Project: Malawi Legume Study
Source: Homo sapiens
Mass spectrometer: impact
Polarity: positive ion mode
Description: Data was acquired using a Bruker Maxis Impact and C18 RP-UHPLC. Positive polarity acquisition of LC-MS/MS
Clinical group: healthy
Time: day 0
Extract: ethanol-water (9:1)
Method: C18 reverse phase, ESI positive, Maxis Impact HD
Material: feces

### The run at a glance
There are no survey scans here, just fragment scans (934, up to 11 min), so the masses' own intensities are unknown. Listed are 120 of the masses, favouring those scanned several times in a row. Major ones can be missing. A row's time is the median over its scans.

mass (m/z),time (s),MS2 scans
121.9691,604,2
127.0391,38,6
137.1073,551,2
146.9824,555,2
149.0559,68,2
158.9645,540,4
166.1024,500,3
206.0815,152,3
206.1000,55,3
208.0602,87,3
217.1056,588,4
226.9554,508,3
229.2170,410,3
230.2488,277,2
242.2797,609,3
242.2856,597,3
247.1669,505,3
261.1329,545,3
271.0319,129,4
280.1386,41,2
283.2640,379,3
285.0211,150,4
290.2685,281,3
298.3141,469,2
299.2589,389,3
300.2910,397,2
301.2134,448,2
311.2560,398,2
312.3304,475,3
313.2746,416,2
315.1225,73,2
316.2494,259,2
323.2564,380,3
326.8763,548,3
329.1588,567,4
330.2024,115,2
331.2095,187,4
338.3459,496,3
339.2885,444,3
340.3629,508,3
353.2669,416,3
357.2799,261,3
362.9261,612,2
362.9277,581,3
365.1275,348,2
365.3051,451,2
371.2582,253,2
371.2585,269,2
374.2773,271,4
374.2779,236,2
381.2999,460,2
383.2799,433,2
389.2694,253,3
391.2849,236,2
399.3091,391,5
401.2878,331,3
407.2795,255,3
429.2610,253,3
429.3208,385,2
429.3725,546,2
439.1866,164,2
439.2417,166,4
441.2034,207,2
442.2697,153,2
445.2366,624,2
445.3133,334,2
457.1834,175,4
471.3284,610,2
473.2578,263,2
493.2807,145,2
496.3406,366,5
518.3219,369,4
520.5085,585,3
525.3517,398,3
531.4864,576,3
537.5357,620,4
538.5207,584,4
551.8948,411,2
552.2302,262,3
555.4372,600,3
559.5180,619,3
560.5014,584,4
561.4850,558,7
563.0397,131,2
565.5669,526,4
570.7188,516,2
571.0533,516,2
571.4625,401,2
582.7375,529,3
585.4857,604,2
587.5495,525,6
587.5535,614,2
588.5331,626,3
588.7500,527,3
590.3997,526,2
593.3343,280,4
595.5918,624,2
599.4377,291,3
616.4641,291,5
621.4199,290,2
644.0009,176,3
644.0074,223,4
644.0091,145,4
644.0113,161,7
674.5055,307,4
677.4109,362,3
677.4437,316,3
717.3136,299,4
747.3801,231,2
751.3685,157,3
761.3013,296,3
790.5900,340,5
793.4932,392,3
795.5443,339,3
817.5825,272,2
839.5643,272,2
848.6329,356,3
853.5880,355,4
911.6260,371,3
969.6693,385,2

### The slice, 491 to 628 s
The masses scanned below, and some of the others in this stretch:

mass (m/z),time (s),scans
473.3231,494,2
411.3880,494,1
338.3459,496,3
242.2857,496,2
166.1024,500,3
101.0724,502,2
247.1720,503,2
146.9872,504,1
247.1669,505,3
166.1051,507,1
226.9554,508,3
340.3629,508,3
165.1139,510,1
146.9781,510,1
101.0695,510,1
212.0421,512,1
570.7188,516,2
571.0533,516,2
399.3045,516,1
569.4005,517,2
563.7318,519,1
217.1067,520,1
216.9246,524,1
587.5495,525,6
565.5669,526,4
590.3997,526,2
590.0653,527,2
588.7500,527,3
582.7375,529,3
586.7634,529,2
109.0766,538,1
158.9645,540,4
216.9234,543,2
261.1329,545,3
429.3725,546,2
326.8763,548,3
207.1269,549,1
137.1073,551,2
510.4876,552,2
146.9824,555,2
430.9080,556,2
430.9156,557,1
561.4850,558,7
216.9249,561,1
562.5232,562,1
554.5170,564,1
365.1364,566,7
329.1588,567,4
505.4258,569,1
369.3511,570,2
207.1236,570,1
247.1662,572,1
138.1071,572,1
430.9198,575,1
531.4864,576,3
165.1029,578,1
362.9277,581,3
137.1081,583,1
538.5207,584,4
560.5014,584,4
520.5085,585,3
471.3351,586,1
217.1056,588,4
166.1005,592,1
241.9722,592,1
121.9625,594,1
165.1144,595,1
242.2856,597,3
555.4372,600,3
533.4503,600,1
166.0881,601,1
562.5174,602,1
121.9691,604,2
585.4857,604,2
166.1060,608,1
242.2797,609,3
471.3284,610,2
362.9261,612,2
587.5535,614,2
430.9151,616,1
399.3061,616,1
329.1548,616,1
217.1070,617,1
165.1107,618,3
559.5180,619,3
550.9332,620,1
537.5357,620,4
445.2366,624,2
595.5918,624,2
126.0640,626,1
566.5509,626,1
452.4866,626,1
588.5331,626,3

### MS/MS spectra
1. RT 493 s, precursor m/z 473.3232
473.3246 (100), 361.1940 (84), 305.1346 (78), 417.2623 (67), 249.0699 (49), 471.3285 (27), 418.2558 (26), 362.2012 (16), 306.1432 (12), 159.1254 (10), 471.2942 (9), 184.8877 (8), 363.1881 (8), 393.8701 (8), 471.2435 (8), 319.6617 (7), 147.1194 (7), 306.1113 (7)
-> Best ion formula, uncertain: C29H45O5+. This scan alone may not settle the call. Some main peaks are unassigned, so the spectrum may be mixed.

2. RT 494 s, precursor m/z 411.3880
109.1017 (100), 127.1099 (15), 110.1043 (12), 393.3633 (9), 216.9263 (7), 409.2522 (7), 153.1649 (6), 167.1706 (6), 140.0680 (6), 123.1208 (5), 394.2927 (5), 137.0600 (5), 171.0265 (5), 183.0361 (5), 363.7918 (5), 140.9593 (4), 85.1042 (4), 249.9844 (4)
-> Low-mass fragments fit 153.1649 C11H21+, 109.1017 C8H13+.

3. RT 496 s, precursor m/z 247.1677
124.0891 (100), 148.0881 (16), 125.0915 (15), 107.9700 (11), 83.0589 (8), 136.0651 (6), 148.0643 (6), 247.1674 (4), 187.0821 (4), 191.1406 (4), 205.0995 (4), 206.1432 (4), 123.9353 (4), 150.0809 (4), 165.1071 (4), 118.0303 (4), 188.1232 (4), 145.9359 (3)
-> Best ion formula, uncertain: C16H23O2+. This scan alone may not settle the call.

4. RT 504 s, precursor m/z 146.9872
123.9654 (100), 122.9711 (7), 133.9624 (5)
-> Reads as inorganic or metal-containing ion.

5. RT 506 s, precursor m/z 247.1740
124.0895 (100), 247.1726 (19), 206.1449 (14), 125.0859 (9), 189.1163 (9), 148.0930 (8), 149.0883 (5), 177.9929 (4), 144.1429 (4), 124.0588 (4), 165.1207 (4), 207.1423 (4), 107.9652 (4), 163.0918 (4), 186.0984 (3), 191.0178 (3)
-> Possibly a dimer of the ion at 124.0895. Candidate ion formulas, none certain: C13H27O2S+ 0.26.

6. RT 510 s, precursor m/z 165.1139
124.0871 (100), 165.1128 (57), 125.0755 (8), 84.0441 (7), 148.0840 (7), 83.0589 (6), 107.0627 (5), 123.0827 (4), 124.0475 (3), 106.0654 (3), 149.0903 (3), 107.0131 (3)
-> Best ion formula, uncertain: C8H13N4+. This scan alone may not settle the call.
Peak assignments:
- 124.0871 = C6H10N3+
- 165.1128 = C8H13N4+ (precursor)

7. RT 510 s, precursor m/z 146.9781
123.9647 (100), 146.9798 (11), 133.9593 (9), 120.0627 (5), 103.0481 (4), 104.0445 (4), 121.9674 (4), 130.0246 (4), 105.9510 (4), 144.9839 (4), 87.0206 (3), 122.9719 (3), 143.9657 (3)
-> Reads as inorganic or metal-containing ion.

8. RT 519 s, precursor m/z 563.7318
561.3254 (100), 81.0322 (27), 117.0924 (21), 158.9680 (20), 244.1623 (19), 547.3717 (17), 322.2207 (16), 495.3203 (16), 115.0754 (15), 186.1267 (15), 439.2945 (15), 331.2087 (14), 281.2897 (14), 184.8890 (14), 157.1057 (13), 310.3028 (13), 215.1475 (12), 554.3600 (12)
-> Low-mass fragments fit 117.0924 C6H13O2+.

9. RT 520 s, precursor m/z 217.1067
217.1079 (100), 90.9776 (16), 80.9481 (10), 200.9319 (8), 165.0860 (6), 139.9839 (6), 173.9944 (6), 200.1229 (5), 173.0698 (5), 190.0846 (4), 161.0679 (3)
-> Reads as inorganic or metal-containing ion. This scan alone may not settle the call.

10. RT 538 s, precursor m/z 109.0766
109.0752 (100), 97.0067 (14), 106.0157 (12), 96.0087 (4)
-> C6H9N2+; most likely C6H8N2 as [M+H]+. No structure assigned.

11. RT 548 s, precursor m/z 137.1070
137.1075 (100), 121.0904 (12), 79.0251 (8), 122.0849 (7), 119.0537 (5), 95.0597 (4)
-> Best ion formula, uncertain: C8H13N2+. This scan alone may not settle the call.

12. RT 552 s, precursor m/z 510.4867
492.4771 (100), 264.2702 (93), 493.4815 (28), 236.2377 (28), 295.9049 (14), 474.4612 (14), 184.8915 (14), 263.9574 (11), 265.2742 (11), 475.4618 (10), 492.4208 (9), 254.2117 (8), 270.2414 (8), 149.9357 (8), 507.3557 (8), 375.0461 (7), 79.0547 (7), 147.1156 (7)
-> C32H64NO3+; most likely C32H63NO3 as [M+H]+. No structure assigned. Likely class: Sphingolipids.
Peak assignments:
- 79.0547 = C6H7+
- 236.2377 = C16H30N+
- 254.2117 = C15H28NO2+
- 264.2702 = C18H34N+
- 270.2414 = C16H32NO2+
- 492.4771 = C32H62NO2+

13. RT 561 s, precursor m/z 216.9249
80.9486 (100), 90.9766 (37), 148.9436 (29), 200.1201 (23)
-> Likely salt cluster ion: C2H2O4ClNa4+. This scan alone may not settle the call.

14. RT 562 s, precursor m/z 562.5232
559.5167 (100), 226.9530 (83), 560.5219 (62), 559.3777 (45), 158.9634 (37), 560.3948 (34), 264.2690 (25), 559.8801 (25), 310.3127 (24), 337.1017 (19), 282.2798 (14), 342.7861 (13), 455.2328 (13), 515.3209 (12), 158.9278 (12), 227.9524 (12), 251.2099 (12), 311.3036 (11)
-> Composition C36H68NO3+; not identified further. This scan alone may not settle the call.

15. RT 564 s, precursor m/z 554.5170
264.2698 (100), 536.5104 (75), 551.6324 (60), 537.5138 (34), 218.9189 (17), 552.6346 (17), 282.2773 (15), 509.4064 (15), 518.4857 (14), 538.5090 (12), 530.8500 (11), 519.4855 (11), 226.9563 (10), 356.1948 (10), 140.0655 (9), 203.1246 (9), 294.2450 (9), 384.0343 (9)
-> Probably Cer 34:1;O3, C34H67NO4, as [M+H]+.

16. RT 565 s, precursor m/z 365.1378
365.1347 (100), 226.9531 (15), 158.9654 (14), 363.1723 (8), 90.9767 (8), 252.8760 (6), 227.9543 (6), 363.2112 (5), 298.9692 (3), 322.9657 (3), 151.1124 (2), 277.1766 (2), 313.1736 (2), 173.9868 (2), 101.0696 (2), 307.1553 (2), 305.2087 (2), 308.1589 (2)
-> Best ion formula, uncertain: C20H22NaO5+. This scan alone may not settle the call.

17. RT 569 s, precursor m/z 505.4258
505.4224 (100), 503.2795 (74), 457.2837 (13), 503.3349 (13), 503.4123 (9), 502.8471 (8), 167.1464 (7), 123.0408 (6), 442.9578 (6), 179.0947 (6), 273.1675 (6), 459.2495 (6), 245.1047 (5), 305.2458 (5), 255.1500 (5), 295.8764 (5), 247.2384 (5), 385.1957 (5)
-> Best ion formula, uncertain: C30H58NaO4+. Another ion of the same compound would help confirm this.

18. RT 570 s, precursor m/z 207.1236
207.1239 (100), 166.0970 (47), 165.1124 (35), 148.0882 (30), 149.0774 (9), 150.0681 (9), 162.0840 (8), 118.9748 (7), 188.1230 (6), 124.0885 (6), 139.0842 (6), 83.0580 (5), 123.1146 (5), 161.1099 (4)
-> Composition C10H15N4O+; not identified further. This scan alone may not settle the call.
Peak assignments:
- 165.1124 = C8H13N4+
- 166.0970 = C8H12N3O+
- 207.1239 = C10H15N4O+ (precursor)

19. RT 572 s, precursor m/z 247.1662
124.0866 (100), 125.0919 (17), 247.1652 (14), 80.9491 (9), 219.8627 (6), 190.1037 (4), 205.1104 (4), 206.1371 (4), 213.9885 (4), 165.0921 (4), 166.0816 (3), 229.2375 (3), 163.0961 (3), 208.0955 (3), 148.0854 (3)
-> Best ion formula, uncertain: C12H19N6+. This scan alone may not settle the call.
Peak assignments:
- 124.0866 = C6H10N3+
- 247.1652 = C12H19N6+ (precursor)

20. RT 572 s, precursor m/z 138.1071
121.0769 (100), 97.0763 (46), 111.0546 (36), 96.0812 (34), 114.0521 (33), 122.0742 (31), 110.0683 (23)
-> No annotation.

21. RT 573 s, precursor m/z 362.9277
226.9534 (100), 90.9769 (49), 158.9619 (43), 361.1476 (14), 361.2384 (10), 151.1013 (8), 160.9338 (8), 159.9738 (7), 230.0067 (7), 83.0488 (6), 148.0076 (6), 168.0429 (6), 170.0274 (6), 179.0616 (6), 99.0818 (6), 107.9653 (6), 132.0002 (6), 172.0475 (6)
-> Reads as salt cluster ion.

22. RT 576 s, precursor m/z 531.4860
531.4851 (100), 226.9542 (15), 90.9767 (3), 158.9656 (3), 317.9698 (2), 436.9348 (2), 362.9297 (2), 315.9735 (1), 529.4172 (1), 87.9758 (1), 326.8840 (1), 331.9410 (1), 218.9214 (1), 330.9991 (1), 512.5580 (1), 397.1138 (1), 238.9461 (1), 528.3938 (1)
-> Composition C32H64N2NaO2+; not identified further. Another ion of the same compound would help confirm this.

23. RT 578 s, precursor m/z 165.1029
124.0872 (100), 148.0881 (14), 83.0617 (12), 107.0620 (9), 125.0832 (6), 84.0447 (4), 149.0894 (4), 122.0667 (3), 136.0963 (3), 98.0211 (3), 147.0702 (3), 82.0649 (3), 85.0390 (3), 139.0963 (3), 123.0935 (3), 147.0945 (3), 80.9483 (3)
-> Candidate ion formulas, none certain: C9H13N2O+ 0.76. Top candidate: [M+H]+ of C9H12N2O.

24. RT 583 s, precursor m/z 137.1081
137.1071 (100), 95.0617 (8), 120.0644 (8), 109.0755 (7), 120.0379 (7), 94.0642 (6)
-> C8H13N2+; most likely C8H12N2 as [M+H]+. No structure assigned.
Ranked candidates for C8H12N2 [M+H]+:
- 10% 2-Methyl-3-propylpyrazine, CCCc1nccnc1C
- 6% 6,7,8,9-tetrahydro-4H-pyrido[1,2-a]pyrimidine, C1=CN=C2CCCCN2C1
- 6% 2,3,4,4a,5,6-hexahydro-1,8-naphthyridine, C1=NC2=NCCCC2CC1
- 78% other
Peak assignments:
- 94.0642 = C6H8N+
- 95.0617 = C5H7N2+
- 109.0755 = C6H9N2+
- 137.1071 = C8H13N2+ (precursor)

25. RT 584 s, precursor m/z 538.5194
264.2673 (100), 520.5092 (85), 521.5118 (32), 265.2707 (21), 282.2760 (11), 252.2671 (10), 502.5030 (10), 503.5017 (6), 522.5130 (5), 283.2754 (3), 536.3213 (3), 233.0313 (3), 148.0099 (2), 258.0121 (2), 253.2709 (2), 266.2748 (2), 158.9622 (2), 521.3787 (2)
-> Cer 18:1;O2/16:0, C34H67NO3, [M+H]+ (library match).
Peak assignments:
- 252.2671 = C17H34N+
- 264.2673 = C18H34N+
- 520.5092 = C34H66NO2+

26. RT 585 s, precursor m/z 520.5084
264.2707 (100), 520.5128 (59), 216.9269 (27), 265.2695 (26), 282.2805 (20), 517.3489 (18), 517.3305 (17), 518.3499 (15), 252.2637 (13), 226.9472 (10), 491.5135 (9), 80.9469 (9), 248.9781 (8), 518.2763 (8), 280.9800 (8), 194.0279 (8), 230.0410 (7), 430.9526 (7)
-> Elutes with scan 25, and together they fit one molecule, C34H67NO3, as [M+H]+ there and [M+H-H2O]+ here. So this ion is probably C34H66NO2+.

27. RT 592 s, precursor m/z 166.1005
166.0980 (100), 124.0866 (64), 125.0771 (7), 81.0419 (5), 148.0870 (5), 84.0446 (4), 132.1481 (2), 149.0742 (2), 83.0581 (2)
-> C8H12N3O+; most likely C8H11N3O as [M+H]+. No structure assigned.
Ranked candidates for C8H11N3O [M+H]+:
- 8% CC(=O)Nc1ccc(C)c(N)n1 (in silico)
- 8% N-(2,4-diaminophenyl)acetamide, CC(=O)Nc1ccc(N)cc1N
- 4% CC(=O)Nc1nc(N)ccc1C (in silico)
- 4% CC(=O)Nc1cc(C)cc(N)n1 (in silico)
- 76% other
Peak assignments:
- 84.0446 = C4H6NO+
- 124.0866 = C6H10N3+
- 148.0870 = C8H10N3+
- 166.0980 = C8H12N3O+ (precursor)

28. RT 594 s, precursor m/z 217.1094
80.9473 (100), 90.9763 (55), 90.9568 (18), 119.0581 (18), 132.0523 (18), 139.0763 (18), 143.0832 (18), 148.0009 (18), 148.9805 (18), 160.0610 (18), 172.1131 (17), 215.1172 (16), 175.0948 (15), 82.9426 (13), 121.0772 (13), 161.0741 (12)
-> Reads as inorganic or metal-containing ion. This scan alone may not settle the call.

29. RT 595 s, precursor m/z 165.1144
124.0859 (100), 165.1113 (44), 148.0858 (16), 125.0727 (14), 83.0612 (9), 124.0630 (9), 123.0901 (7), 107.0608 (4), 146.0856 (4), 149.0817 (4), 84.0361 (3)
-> Composition C8H13N4+; not identified further.
Peak assignments:
- 83.0612 = C4H7N2+
- 107.0608 = C6H7N2+
- 124.0859 = C6H10N3+
- 148.0858 = C8H10N3+

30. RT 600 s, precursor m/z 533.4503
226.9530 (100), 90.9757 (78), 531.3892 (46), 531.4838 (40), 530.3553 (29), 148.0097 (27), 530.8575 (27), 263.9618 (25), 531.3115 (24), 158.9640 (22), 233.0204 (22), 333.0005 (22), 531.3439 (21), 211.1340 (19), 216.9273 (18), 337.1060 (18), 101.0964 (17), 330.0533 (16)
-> Best ion formula, uncertain: C32H62NaO4+. Another ion of the same compound would help confirm this. Some main peaks are unassigned, so the spectrum may be mixed.

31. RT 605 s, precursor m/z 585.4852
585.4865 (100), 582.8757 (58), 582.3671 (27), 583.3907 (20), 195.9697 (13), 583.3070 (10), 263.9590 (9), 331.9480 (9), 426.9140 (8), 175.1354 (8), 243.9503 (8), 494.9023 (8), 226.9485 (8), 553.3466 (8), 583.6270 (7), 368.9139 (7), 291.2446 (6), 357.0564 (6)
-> Best ion formula, uncertain: C36H66NaO4+. This scan alone may not settle the call. Some main peaks are unassigned, so the spectrum may be mixed.

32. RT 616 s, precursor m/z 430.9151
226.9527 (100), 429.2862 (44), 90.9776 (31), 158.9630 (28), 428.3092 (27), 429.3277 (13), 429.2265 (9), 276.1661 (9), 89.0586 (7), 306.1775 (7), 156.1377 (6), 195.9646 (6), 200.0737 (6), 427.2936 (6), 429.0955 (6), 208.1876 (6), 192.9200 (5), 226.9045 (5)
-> Reads as salt cluster ion. This scan alone may not settle the call.

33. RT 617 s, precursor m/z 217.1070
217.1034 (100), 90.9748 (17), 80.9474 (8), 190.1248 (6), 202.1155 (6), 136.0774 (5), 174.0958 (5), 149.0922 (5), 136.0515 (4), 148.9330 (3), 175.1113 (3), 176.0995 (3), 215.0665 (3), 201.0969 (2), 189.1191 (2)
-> Reads as inorganic or metal-containing ion. This scan alone may not settle the call.

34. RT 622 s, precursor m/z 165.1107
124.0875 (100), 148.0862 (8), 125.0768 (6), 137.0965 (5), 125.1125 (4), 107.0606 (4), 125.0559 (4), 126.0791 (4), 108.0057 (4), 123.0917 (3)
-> Best ion formula, uncertain: C8H13N4+.
Peak assignments:
- 107.0606 = C6H7N2+
- 124.0875 = C6H10N3+
- 148.0862 = C8H10N3+

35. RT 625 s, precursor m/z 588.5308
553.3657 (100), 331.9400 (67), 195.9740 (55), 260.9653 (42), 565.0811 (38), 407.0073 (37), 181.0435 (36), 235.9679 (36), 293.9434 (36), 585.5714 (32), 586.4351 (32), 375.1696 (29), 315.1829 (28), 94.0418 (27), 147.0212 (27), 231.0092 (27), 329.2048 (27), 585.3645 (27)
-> Best ion formula, uncertain: C38H70NO3+. This scan alone may not settle the call.

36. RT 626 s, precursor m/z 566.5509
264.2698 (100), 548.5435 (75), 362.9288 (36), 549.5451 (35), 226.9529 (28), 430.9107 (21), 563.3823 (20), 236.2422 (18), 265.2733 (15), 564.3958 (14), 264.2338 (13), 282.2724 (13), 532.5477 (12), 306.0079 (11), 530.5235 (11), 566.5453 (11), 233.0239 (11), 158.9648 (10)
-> Probably Cer 36:1;O2, C36H71NO3, as [M+H]+.
Peak assignments:
- 264.2338 = C17H30NO+
- 264.2698 = C18H34N+
- 548.5435 = C36H70NO2+
- 566.5453 = C36H72NO3+ (precursor)

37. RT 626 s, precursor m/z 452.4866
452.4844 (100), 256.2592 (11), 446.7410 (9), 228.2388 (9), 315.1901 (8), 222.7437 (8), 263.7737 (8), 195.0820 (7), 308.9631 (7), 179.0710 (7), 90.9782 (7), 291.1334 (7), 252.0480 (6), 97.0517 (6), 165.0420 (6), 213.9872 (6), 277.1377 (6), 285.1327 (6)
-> Best ion formula, uncertain: C30H62NO+. This scan alone may not settle the call.

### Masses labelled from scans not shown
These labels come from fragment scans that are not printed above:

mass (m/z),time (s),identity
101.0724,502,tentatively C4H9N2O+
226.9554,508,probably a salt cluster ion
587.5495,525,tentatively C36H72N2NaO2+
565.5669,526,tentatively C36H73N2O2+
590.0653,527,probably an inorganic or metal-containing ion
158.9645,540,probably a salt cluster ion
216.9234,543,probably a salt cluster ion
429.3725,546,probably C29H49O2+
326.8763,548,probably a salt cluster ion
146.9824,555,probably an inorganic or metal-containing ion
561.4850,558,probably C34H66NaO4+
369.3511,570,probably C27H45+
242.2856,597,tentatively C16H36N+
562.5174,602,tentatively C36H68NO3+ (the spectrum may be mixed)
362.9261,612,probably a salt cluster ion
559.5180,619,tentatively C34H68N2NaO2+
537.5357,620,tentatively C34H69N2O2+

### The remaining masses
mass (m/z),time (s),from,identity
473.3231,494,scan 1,tentatively C29H45O5+ (the spectrum may be mixed)
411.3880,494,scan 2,not assigned
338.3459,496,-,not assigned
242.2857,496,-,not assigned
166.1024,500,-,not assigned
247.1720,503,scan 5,not assigned
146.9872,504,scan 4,probably an inorganic or metal-containing ion
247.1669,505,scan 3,tentatively C16H23O2+
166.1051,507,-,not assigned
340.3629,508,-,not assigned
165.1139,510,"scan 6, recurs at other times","tentatively C8H13N4+ (perhaps background, or a peak's tail)"
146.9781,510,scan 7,probably an inorganic or metal-containing ion
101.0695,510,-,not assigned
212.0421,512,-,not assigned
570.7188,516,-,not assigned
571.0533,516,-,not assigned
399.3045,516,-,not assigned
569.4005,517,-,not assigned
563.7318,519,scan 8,not assigned
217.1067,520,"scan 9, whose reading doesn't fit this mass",not assigned
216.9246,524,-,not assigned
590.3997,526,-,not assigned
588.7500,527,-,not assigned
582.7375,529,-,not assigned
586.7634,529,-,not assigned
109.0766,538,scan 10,probably C6H8N2 [M+H]+
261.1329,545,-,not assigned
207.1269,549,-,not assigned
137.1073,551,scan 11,tentatively C8H13N2+
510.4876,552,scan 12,probably C32H63NO3 [M+H]+
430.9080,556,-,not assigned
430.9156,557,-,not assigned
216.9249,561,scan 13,probably a salt cluster ion
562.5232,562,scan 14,probably C36H68NO3+
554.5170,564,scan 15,"likely Cer 34:1;O3, C34H67NO4 [M+H]+"
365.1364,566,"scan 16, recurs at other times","tentatively C20H22NaO5+ (perhaps background, or a peak's tail)"
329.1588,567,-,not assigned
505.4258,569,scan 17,tentatively C30H58NaO4+
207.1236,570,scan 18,probably C10H15N4O+
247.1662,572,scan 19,tentatively C12H19N6+
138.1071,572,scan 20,not assigned
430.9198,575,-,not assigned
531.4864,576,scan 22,probably C32H64N2NaO2+
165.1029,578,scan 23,not assigned
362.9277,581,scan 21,probably a salt cluster ion
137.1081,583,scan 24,probably C8H12N2 [M+H]+
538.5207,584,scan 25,"putatively Cer 18:1;O2/16:0, C34H67NO3 [M+H]+"
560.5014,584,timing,probably [M+Na]+ of the molecule that gives 538.5207 (putatively Cer 18:1;O2/16:0)
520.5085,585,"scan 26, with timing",probably [M+H-H2O]+ of the molecule that gives 538.5207 (putatively Cer 18:1;O2/16:0)
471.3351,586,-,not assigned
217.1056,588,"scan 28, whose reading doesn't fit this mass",not assigned
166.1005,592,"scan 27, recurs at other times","probably C8H11N3O [M+H]+ (perhaps background, or a peak's tail)"
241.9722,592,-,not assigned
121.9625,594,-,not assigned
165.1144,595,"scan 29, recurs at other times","C8H13N4+ (perhaps background, or a peak's tail)"
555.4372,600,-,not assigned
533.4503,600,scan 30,tentatively C32H62NaO4+ (the spectrum may be mixed)
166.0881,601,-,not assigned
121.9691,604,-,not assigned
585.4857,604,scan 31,tentatively C36H66NaO4+ (the spectrum may be mixed)
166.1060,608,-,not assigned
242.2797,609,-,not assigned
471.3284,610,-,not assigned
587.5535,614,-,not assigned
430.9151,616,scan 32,probably a salt cluster ion
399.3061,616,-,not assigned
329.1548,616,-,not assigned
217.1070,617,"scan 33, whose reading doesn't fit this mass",not assigned
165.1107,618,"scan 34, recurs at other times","tentatively C8H13N4+ (perhaps background, or a peak's tail)"
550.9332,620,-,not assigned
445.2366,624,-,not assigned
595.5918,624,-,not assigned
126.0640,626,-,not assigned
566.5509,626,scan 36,"likely Cer 36:1;O2, C36H71NO3 [M+H]+"
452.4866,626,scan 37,tentatively C30H62NO+
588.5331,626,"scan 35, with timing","tentatively C38H70NO3+, though it may just be [M+Na]+ of the molecule that gives 566.5509 (likely Cer 36:1;O2)"

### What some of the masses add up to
- At 584 s, 3 masses probably come from one molecule, putatively Cer 18:1;O2/16:0 (C34H67NO3): 538.5207 [M+H]+, 560.5014 [M+Na]+ and 520.5085 [M+H-H2O]+.